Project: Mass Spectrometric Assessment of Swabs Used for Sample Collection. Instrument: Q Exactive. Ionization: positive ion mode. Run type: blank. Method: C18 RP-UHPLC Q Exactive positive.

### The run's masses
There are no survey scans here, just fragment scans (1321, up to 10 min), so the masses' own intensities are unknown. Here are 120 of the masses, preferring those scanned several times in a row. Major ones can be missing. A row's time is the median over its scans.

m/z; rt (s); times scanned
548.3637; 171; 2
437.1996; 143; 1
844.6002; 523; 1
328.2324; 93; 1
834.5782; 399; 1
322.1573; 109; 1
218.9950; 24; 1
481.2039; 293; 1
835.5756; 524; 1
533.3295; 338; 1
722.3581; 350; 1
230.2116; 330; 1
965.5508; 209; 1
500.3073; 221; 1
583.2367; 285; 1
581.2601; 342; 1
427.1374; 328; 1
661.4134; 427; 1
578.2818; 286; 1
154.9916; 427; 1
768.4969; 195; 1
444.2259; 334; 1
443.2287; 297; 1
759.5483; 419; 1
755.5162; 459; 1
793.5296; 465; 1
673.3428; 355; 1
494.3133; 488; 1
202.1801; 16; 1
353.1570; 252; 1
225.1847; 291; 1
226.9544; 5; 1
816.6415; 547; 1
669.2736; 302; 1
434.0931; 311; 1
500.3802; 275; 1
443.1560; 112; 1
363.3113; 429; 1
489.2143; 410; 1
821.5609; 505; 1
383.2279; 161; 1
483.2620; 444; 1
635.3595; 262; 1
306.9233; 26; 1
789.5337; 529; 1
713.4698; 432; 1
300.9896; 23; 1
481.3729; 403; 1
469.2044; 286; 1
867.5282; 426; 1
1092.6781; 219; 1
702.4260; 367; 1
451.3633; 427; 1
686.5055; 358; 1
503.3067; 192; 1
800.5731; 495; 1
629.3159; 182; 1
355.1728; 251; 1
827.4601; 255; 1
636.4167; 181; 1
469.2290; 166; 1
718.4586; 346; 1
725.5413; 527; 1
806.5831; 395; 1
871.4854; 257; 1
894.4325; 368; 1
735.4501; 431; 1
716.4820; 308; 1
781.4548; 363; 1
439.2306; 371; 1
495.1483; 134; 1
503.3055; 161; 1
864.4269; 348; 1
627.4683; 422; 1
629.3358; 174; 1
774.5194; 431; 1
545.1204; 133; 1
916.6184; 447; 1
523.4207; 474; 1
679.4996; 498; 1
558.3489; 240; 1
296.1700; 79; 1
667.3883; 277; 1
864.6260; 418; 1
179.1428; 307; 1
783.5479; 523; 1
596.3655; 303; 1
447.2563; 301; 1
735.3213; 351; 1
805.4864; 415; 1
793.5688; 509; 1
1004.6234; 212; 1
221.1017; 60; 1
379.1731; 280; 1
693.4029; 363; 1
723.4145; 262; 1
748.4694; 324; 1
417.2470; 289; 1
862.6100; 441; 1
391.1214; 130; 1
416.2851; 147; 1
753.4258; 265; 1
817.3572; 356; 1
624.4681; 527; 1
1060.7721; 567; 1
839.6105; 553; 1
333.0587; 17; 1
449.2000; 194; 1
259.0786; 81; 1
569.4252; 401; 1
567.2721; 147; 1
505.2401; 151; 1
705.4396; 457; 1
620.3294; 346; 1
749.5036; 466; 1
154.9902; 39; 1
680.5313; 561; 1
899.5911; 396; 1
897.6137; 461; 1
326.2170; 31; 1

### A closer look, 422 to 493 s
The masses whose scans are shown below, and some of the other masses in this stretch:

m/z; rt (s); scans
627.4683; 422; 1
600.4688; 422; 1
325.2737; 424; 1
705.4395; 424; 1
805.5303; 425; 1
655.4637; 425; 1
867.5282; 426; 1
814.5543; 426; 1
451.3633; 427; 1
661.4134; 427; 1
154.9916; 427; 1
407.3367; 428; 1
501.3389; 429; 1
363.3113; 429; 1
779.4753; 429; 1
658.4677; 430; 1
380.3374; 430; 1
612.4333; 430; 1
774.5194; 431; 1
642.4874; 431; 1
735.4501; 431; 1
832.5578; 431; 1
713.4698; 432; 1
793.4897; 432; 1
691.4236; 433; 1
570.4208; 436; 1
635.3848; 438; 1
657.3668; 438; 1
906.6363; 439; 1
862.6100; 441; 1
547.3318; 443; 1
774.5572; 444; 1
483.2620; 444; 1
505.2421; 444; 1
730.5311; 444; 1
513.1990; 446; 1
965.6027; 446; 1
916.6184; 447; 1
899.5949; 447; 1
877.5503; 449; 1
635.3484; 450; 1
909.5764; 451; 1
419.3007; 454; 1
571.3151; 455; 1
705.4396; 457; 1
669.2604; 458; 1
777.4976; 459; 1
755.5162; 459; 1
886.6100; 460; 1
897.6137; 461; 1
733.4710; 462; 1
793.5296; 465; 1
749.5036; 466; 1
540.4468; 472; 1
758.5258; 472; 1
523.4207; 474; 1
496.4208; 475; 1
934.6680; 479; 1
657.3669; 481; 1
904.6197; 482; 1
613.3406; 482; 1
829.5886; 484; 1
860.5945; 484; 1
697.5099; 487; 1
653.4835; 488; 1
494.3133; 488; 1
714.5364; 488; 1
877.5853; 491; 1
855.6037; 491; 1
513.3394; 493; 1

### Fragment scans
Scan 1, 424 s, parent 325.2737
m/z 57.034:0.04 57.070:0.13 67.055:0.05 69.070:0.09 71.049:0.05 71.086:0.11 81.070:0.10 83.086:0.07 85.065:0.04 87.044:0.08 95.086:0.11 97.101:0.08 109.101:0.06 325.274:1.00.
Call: Fragments: 95.086 C7H11+, 71.086 C5H11+, 57.070 C4H9+. Ion formula C20H37O3+; adduct and structure open.

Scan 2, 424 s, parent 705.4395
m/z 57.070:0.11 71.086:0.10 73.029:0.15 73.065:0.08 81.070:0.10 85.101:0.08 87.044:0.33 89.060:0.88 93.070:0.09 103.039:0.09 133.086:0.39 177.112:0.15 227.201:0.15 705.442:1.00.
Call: Ion C34H66NaO13+, likely [M+Na]+ of C34H66O13; structure open. Another ion of the same compound would help confirm this.

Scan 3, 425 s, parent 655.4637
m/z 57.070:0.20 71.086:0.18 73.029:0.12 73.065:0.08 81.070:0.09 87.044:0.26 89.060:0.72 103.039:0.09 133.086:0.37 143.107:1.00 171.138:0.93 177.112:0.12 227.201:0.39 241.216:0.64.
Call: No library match. Ranked ion formulas (unconfirmed): C33H67O12+, score 0.73. If right, neutral C33H66O12, [M+H]+. Assuming C33H67O12+: fragment formulas: 241.216 C15H29O2+, 227.201 C14H27O2+, 171.138 C10H19O2+, 143.107 C8H15O2+, 89.060 C4H9O2+, 87.044 C4H7O2+.

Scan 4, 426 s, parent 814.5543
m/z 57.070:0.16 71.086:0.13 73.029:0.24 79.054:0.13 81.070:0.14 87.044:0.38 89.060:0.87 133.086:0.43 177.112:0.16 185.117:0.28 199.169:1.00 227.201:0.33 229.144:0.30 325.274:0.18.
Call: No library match. No formula scored well. Fragments with one fitting formula: 89.060 C4H9O2+, 87.044 C4H7O2+, 81.070 C6H9+, 73.029 C3H5O2+, 57.070 C4H9+.

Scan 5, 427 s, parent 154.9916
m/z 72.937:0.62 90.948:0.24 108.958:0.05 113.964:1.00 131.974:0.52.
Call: Likely inorganic or metal-containing ion.

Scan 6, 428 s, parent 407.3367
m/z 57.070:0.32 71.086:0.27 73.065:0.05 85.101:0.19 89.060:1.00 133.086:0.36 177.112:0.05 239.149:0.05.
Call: Assigned ions: 71.086 C5H11+, 57.070 C4H9+. [M+H]+, C22H46O6, C(CCC)CCCCCCCCOCCOCCOCCOCCOCCO, Laureth-5 [level 2] Branching and double-bond position are not determined by this spectrum.

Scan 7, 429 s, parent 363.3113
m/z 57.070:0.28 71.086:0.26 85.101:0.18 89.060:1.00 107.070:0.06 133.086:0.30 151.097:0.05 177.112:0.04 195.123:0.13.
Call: Assigned product ions: 85.101 C6H13+, 71.086 C5H11+, 57.070 C4H9+. Putatively 3,6,9,12-Tetraoxatetracosan-1-ol (C20H42O5, [M+H]+): CCCCCCCCCCCCOCCOCCOCCOCCO The spectrum does not place double bonds or branches.

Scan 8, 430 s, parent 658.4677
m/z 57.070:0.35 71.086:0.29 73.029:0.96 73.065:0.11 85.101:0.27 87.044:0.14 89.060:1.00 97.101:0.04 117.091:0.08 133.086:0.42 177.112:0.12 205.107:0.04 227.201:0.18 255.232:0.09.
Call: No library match. No formula scored well. Fragments with one fitting formula: 89.060 C4H9O2+, 85.101 C6H13+, 73.029 C3H5O2+, 71.086 C5H11+, 57.070 C4H9+.

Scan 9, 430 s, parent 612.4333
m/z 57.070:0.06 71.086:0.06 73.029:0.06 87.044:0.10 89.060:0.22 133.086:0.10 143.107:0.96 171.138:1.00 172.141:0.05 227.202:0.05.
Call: Peaks explained: 171.138 C10H19O2+, 143.107 C8H15O2+. Ion C30H62NO11+, likely [M+NH4]+ of C30H58O11; structure open. Likely class: Fatty Acyls.
Possible structures for C30H58O11 [M+NH4]+ (probability): CCCCCC(=O)OCCOCCOCCOCCOCCOCCOCCOCCOC(=O)C(CC)CCCC: 23%; CCCCCCCC(=O)OCCOCCOCCOCCOCCOCCOCCOCCOC(=O)CCCCC: 20%; other: 57%

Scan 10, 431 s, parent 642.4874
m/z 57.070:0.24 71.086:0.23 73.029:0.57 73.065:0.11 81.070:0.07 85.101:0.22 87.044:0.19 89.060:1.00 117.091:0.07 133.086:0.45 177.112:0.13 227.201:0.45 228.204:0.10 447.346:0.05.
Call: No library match. No formula scored well. Fragments with one fitting formula: 89.060 C4H9O2+, 85.101 C6H13+, 73.029 C3H5O2+, 71.086 C5H11+, 57.070 C4H9+.

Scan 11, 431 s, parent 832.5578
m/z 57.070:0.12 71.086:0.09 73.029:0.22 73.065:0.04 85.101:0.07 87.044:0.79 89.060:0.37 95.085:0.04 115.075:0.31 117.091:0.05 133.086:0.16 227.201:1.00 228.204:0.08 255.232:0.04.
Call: Fragments: 227.201 C14H27O2+, 115.075 C6H11O2+, 89.060 C4H9O2+, 87.044 C4H7O2+. Ion C40H82NO16+, likely [M+NH4]+ of C40H78O16; structure open. Likely class: Fatty Acyls.
Possible structures for C40H78O16 [M+NH4]+ (probability): CCCCCCCCCCCC(=O)OCCOCCOCCOCCOCCOCCOCCOCCOCCOCCOCCOCCOCCOC(C)=O (in silico): 14%; CCCCCCCCCCCC(=O)OCCOCCOCCOCCOCCOCCOCCOCCOCCOCCOCCOCCOCCC(=O)OC: 3%; other: 83%

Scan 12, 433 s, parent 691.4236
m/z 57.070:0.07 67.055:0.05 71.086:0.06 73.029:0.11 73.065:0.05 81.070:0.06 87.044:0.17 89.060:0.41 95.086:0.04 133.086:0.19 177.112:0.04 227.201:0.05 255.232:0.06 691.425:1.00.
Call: Ion C33H64NaO13+, likely [M+Na]+ of C33H64O13; structure open. Another ion of the same compound would help confirm this.

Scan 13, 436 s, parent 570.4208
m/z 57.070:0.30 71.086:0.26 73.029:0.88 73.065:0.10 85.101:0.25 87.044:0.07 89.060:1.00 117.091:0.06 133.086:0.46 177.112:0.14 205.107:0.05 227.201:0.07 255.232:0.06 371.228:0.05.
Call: Assigned product ions: 89.060 C4H9O2+, 73.029 C3H5O2+, 71.086 C5H11+, 57.070 C4H9+. Ion C28H60NO10+, likely [M+NH4]+ of C28H56O10; structure open.
Possible structures for C28H56O10 [M+NH4]+ (probability): CCCCCCCCCCCC(=O)OCCOCCOCCOCCOCCOCCOCCOCCO: 25%; other: 75%

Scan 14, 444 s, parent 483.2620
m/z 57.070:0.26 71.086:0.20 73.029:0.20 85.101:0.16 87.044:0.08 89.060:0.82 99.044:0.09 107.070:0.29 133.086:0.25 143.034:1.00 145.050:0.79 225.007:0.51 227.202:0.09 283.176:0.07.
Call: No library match. No formula scored well. Fragments with one fitting formula: 107.070 C4H11O3+, 89.060 C4H9O2+, 73.029 C3H5O2+, 71.086 C5H11+, 57.070 C4H9+.

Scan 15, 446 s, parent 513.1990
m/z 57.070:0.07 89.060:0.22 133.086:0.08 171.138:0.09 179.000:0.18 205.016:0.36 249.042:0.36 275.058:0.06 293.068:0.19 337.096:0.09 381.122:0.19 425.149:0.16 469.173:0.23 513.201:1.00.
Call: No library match. No formula scored well. Fragments with one fitting formula: 89.060 C4H9O2+, 57.070 C4H9+.

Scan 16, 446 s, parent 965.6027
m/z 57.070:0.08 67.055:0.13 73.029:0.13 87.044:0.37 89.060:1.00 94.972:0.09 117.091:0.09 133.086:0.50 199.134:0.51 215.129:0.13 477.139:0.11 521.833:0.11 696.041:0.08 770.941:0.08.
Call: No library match. No formula scored well. Fragments with one fitting formula: 117.091 C6H13O2+, 89.060 C4H9O2+, 87.044 C4H7O2+, 73.029 C3H5O2+, 67.055 C5H7+.

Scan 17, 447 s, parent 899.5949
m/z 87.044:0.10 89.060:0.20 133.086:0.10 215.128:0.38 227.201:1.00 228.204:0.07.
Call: Ion formula probably C45H87O17+. Another ion of the same compound would help confirm this.

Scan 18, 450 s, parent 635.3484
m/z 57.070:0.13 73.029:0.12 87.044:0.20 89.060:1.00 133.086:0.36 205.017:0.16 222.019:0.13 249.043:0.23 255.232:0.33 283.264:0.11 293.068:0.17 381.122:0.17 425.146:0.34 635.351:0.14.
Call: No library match. No formula scored well. Fragments with one fitting formula: 89.060 C4H9O2+, 87.044 C4H7O2+, 73.029 C3H5O2+, 57.070 C4H9+.

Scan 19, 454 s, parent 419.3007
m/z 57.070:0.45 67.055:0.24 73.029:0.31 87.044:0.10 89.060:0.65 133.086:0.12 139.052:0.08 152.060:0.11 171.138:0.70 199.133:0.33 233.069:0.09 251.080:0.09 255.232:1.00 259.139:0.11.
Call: Assigned ions: 255.232 C16H31O2+, 171.138 C10H19O2+, 89.060 C4H9O2+. Ion C22H43O7+, likely [M+H]+ of C22H42O7; structure open.
Possible structures for C22H42O7 [M+H]+ (probability): CCCCC(CC)C(=O)OCCOCCOCCOC(=O)C(CCO)CCCC (in silico): 11%; CCCCC(CC)C(=O)OCCOCCOCCOC(=O)C(CC)CCCCO (in silico): 3%; other: 86%

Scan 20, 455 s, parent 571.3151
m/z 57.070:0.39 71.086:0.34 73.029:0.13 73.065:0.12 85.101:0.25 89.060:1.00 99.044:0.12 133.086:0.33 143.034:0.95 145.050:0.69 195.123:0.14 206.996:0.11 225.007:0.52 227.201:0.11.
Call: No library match. No formula scored well. Fragments with one fitting formula: 89.060 C4H9O2+, 85.101 C6H13+, 73.029 C3H5O2+, 71.086 C5H11+, 57.070 C4H9+.

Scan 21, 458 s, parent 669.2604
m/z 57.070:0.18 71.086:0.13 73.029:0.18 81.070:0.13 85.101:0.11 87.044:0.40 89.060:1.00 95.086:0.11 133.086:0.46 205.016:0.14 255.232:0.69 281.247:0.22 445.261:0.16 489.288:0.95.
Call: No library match. Ranked ion formulas (unconfirmed): C29H49O13S2+, score 0.69. If right, neutral C29H48O13S2, [M+H]+. Assuming C29H49O13S2+: assigned ions: 489.288 C25H45O7S+, 89.060 C4H9O2+.

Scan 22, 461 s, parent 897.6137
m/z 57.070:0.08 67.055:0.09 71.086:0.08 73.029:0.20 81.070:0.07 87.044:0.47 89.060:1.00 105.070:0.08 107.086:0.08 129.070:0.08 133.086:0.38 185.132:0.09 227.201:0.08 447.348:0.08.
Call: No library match. No formula scored well. Fragments with one fitting formula: 89.060 C4H9O2+, 87.044 C4H7O2+, 73.029 C3H5O2+, 67.055 C5H7+, 57.070 C4H9+.

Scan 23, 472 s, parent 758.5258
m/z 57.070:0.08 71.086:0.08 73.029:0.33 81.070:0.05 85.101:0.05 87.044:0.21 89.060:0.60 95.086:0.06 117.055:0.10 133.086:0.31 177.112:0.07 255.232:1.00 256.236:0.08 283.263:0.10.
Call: Peaks explained: 255.232 C16H31O2+, 89.060 C4H9O2+, 87.044 C4H7O2+, 73.029 C3H5O2+. Ion C37H76NO14+, likely [M+NH4]+ of C37H72O14; structure open.
Possible structures for C37H72O14 [M+NH4]+ (probability): CCCCCCCCCCCCCC(=O)OCCOCCOCCOCCOCCOCCOCCOCCOCCOCCOCCC(=O)O (in silico): 6%; CCCCCCCCCCCCCC(=O)OCCOCCOCCOCCOCCOCCOCCOCCOCCOCCOCC(=O)OC (in silico): 4%; other: 90%

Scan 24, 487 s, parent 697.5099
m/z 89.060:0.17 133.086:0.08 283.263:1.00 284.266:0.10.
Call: Assigned product ions: 283.263 C18H35O2+, 89.060 C4H9O2+. [M+H]+ of C36H72O12; a weak lead is CCCCCCCCCCCCCCCC(=O)OCCOCCOCCOCCOCCOCCOCCOCCOCCOCCO or something close to it.

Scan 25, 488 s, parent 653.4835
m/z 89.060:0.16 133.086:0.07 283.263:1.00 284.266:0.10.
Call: [M+H]+ of C34H68O11; a weak lead is CCCCCCCCCCCCCCCC(=O)OCCOCCOCCOCCOCCOCCOCCOCCOCCO or something close to it.

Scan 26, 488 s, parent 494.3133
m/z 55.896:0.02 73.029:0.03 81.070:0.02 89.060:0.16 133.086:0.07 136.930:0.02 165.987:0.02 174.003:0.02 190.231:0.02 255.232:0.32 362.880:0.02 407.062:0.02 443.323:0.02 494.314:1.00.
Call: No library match. Ranked ion formulas (unconfirmed): C27H44NO7+, score 0.09. Fragments with one fitting formula: 89.060 C4H9O2+, 73.029 C3H5O2+.

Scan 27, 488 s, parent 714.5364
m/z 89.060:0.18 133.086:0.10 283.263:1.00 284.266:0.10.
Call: Elutes with scan 24, and the two masses fit one molecule, C36H72O12, as [M+H]+ there and [M+NH4]+ here. Fragment formulas: 283.263 C18H35O2+, 89.060 C4H9O2+. [M+NH4]+ of C36H72O12; probably CCCCCCCCCCCCCCCC(=O)OCCOCCOCCOCCOCCOCCOCCOCCOCCOCCO or a near isomer.

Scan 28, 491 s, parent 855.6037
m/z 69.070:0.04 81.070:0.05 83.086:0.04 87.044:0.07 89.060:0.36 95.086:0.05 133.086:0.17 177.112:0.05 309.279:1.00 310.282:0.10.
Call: Assigned product ions: 309.279 C20H37O2+, 95.086 C7H11+, 89.060 C4H9O2+, 87.044 C4H7O2+, 81.070 C6H9+, 69.070 C5H9+. Ion formula probably C44H87O15+.
Possible structures for C44H86O15 [M+H]+ (probability): CCCCCCCCC=CCCCCCCCC(=O)OCCOCCOCCOCCOCCOCCOCCOCCOCCOCCOCCOCCOCCO (in silico): 19%; other: 81%

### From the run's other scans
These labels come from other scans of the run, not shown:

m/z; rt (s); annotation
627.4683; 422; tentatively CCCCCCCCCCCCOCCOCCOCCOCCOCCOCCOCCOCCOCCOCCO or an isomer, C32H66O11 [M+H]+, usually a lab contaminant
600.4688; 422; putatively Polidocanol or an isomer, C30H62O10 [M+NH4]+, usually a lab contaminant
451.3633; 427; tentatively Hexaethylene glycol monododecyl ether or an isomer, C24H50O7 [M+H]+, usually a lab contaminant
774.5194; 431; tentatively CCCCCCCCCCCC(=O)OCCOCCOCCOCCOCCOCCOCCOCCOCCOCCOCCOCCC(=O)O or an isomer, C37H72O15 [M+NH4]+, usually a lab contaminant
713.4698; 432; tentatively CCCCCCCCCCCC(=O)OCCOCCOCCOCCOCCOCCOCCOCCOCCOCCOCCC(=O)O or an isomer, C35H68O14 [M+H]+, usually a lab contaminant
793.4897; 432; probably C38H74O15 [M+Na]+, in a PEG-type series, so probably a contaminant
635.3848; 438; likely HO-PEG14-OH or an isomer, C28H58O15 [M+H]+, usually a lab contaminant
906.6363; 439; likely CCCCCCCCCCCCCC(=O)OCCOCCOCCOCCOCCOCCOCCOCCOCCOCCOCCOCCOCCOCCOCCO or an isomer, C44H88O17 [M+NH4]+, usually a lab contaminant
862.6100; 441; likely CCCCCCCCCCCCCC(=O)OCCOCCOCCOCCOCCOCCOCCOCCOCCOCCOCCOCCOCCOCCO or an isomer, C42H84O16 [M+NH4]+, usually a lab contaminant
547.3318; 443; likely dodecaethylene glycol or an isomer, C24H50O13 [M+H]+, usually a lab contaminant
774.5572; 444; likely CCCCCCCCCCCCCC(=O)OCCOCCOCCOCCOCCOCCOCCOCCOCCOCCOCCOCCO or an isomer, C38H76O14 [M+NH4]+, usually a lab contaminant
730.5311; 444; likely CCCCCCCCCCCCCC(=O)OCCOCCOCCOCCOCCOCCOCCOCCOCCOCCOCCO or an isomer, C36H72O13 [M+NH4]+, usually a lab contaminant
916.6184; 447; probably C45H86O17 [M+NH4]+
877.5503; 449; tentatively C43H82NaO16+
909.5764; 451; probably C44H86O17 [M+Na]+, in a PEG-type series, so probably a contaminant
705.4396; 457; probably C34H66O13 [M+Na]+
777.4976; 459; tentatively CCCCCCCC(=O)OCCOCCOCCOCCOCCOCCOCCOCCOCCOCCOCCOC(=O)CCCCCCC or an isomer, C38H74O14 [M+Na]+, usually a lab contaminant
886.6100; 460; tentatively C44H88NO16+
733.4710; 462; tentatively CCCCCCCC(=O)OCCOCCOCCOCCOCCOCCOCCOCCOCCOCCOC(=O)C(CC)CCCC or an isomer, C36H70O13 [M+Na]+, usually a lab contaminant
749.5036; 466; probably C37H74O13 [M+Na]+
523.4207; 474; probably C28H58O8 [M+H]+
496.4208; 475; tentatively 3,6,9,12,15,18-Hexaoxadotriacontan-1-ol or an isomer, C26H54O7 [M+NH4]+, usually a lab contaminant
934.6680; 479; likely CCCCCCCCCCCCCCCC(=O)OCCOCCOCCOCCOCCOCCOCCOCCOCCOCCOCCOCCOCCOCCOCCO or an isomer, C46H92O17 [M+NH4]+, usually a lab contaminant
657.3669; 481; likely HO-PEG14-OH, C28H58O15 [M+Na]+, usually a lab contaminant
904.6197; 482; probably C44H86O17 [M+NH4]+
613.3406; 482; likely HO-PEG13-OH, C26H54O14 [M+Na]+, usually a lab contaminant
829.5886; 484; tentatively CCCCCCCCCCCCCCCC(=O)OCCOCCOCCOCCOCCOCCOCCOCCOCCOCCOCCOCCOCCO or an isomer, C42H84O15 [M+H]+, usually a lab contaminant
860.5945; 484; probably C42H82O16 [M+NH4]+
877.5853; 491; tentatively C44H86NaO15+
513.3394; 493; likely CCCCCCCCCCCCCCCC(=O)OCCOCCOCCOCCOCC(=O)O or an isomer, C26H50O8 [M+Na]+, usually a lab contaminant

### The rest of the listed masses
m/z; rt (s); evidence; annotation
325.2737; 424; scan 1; C20H37O3+
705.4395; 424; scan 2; probably C34H66O13 [M+Na]+, in a PEG-type series, so probably a contaminant
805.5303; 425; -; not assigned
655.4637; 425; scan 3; not assigned
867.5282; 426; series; probably an ethoxylated polymer, in a series 44.026 Da apart in neutral mass
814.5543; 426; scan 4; not assigned
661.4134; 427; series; probably an ethoxylated polymer, in a series 44.026 Da apart in neutral mass
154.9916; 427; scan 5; probably an inorganic or metal-containing ion
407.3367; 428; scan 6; putatively Laureth-5 or an isomer, C22H46O6 [M+H]+, usually a lab contaminant
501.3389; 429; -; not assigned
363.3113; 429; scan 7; putatively 3,6,9,12-Tetraoxatetracosan-1-ol or an isomer, C20H42O5 [M+H]+, usually a lab contaminant
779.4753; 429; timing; probably [M+Na]+ of the molecule that gives 774.5194 (C37H72O15), usually a lab contaminant
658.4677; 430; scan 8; not assigned
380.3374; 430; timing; probably [M+NH4]+ of the molecule that gives 363.3113 (putatively 3,6,9,12-Tetraoxatetracosan-1-ol or an isomer), usually a lab contaminant
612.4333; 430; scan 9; probably C30H58O11 [M+NH4]+
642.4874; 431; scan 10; not assigned
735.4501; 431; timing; probably [M+Na]+ of the molecule that gives 713.4698 (C35H68O14), usually a lab contaminant
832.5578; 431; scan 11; probably C40H78O16 [M+NH4]+
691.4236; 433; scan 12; probably C33H64O13 [M+Na]+, in a PEG-type series, so probably a contaminant
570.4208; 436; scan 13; probably C28H56O10 [M+NH4]+
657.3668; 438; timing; probably [M+Na]+ of the molecule that gives 635.3848 (likely HO-PEG14-OH or an isomer), usually a lab contaminant
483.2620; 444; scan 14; not assigned
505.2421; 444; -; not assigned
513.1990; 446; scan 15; not assigned
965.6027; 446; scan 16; not assigned
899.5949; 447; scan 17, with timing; probably [M+H]+ of the molecule that gives 916.6184 (C45H86O17)
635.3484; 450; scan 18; not assigned
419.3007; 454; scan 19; probably C22H42O7 [M+H]+
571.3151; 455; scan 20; not assigned
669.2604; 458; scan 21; not assigned
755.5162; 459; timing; probably [M+H]+ of the molecule that gives 777.4976 (C38H74O14), usually a lab contaminant
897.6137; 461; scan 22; not assigned
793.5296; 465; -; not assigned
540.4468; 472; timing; probably [M+NH4]+ of the molecule that gives 523.4207 (C28H58O8)
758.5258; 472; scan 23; probably C37H72O14 [M+NH4]+
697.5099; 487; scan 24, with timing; probably [M+H]+ of the molecule that gives 714.5364 (C36H72O12), usually a lab contaminant
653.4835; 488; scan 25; tentatively CCCCCCCCCCCCCCCC(=O)OCCOCCOCCOCCOCCOCCOCCOCCOCCO or an isomer, C34H68O11 [M+H]+, usually a lab contaminant
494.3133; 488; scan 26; not assigned
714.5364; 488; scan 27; likely CCCCCCCCCCCCCCCC(=O)OCCOCCOCCOCCOCCOCCOCCOCCOCCOCCO or an isomer, C36H72O12 [M+NH4]+, usually a lab contaminant
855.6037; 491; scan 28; tentatively C44H87O15+

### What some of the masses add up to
- At 429 s, 2 masses probably come from one molecule, putatively 3,6,9,12-Tetraoxatetracosan-1-ol or an isomer (C20H42O5), usually a lab contaminant: 363.3113 [M+H]+ and 380.3374 [M+NH4]+.
- At 431 s, 2 masses probably come from one molecule, tentatively CCCCCCCCCCCC(=O)OCCOCCOCCOCCOCCOCCOCCOCCOCCOCCOCCOCCC(=O)O or an isomer (C37H72O15), usually a lab contaminant: 774.5194 [M+NH4]+ and 779.4753 [M+Na]+.
- At 432 s, 2 masses probably come from one molecule, tentatively CCCCCCCCCCCC(=O)OCCOCCOCCOCCOCCOCCOCCOCCOCCOCCOCCC(=O)O or an isomer (C35H68O14), usually a lab contaminant: 713.4698 [M+H]+ and 735.4501 [M+Na]+.
- At 438 s, 2 masses probably come from one molecule, likely HO-PEG14-OH or an isomer (C28H58O15), usually a lab contaminant: 635.3848 [M+H]+ and 657.3668 [M+Na]+.
- At 447 s, 2 masses probably come from one molecule, C45H86O17: 916.6184 [M+NH4]+ and 899.5949 [M+H]+.
- At 459 s, 2 masses probably come from one molecule, tentatively CCCCCCCC(=O)OCCOCCOCCOCCOCCOCCOCCOCCOCCOCCOCCOC(=O)CCCCCCC or an isomer (C38H74O14), usually a lab contaminant: 777.4976 [M+Na]+ and 755.5162 [M+H]+.
- At 474 s, 2 masses probably come from one molecule, C28H58O8: 523.4207 [M+H]+ and 540.4468 [M+NH4]+.
- At 488 s, 2 masses probably come from one molecule, likely CCCCCCCCCCCCCCCC(=O)OCCOCCOCCOCCOCCOCCOCCOCCOCCOCCO or an isomer (C36H72O12), usually a lab contaminant: 714.5364 [M+NH4]+ and 697.5099 [M+H]+.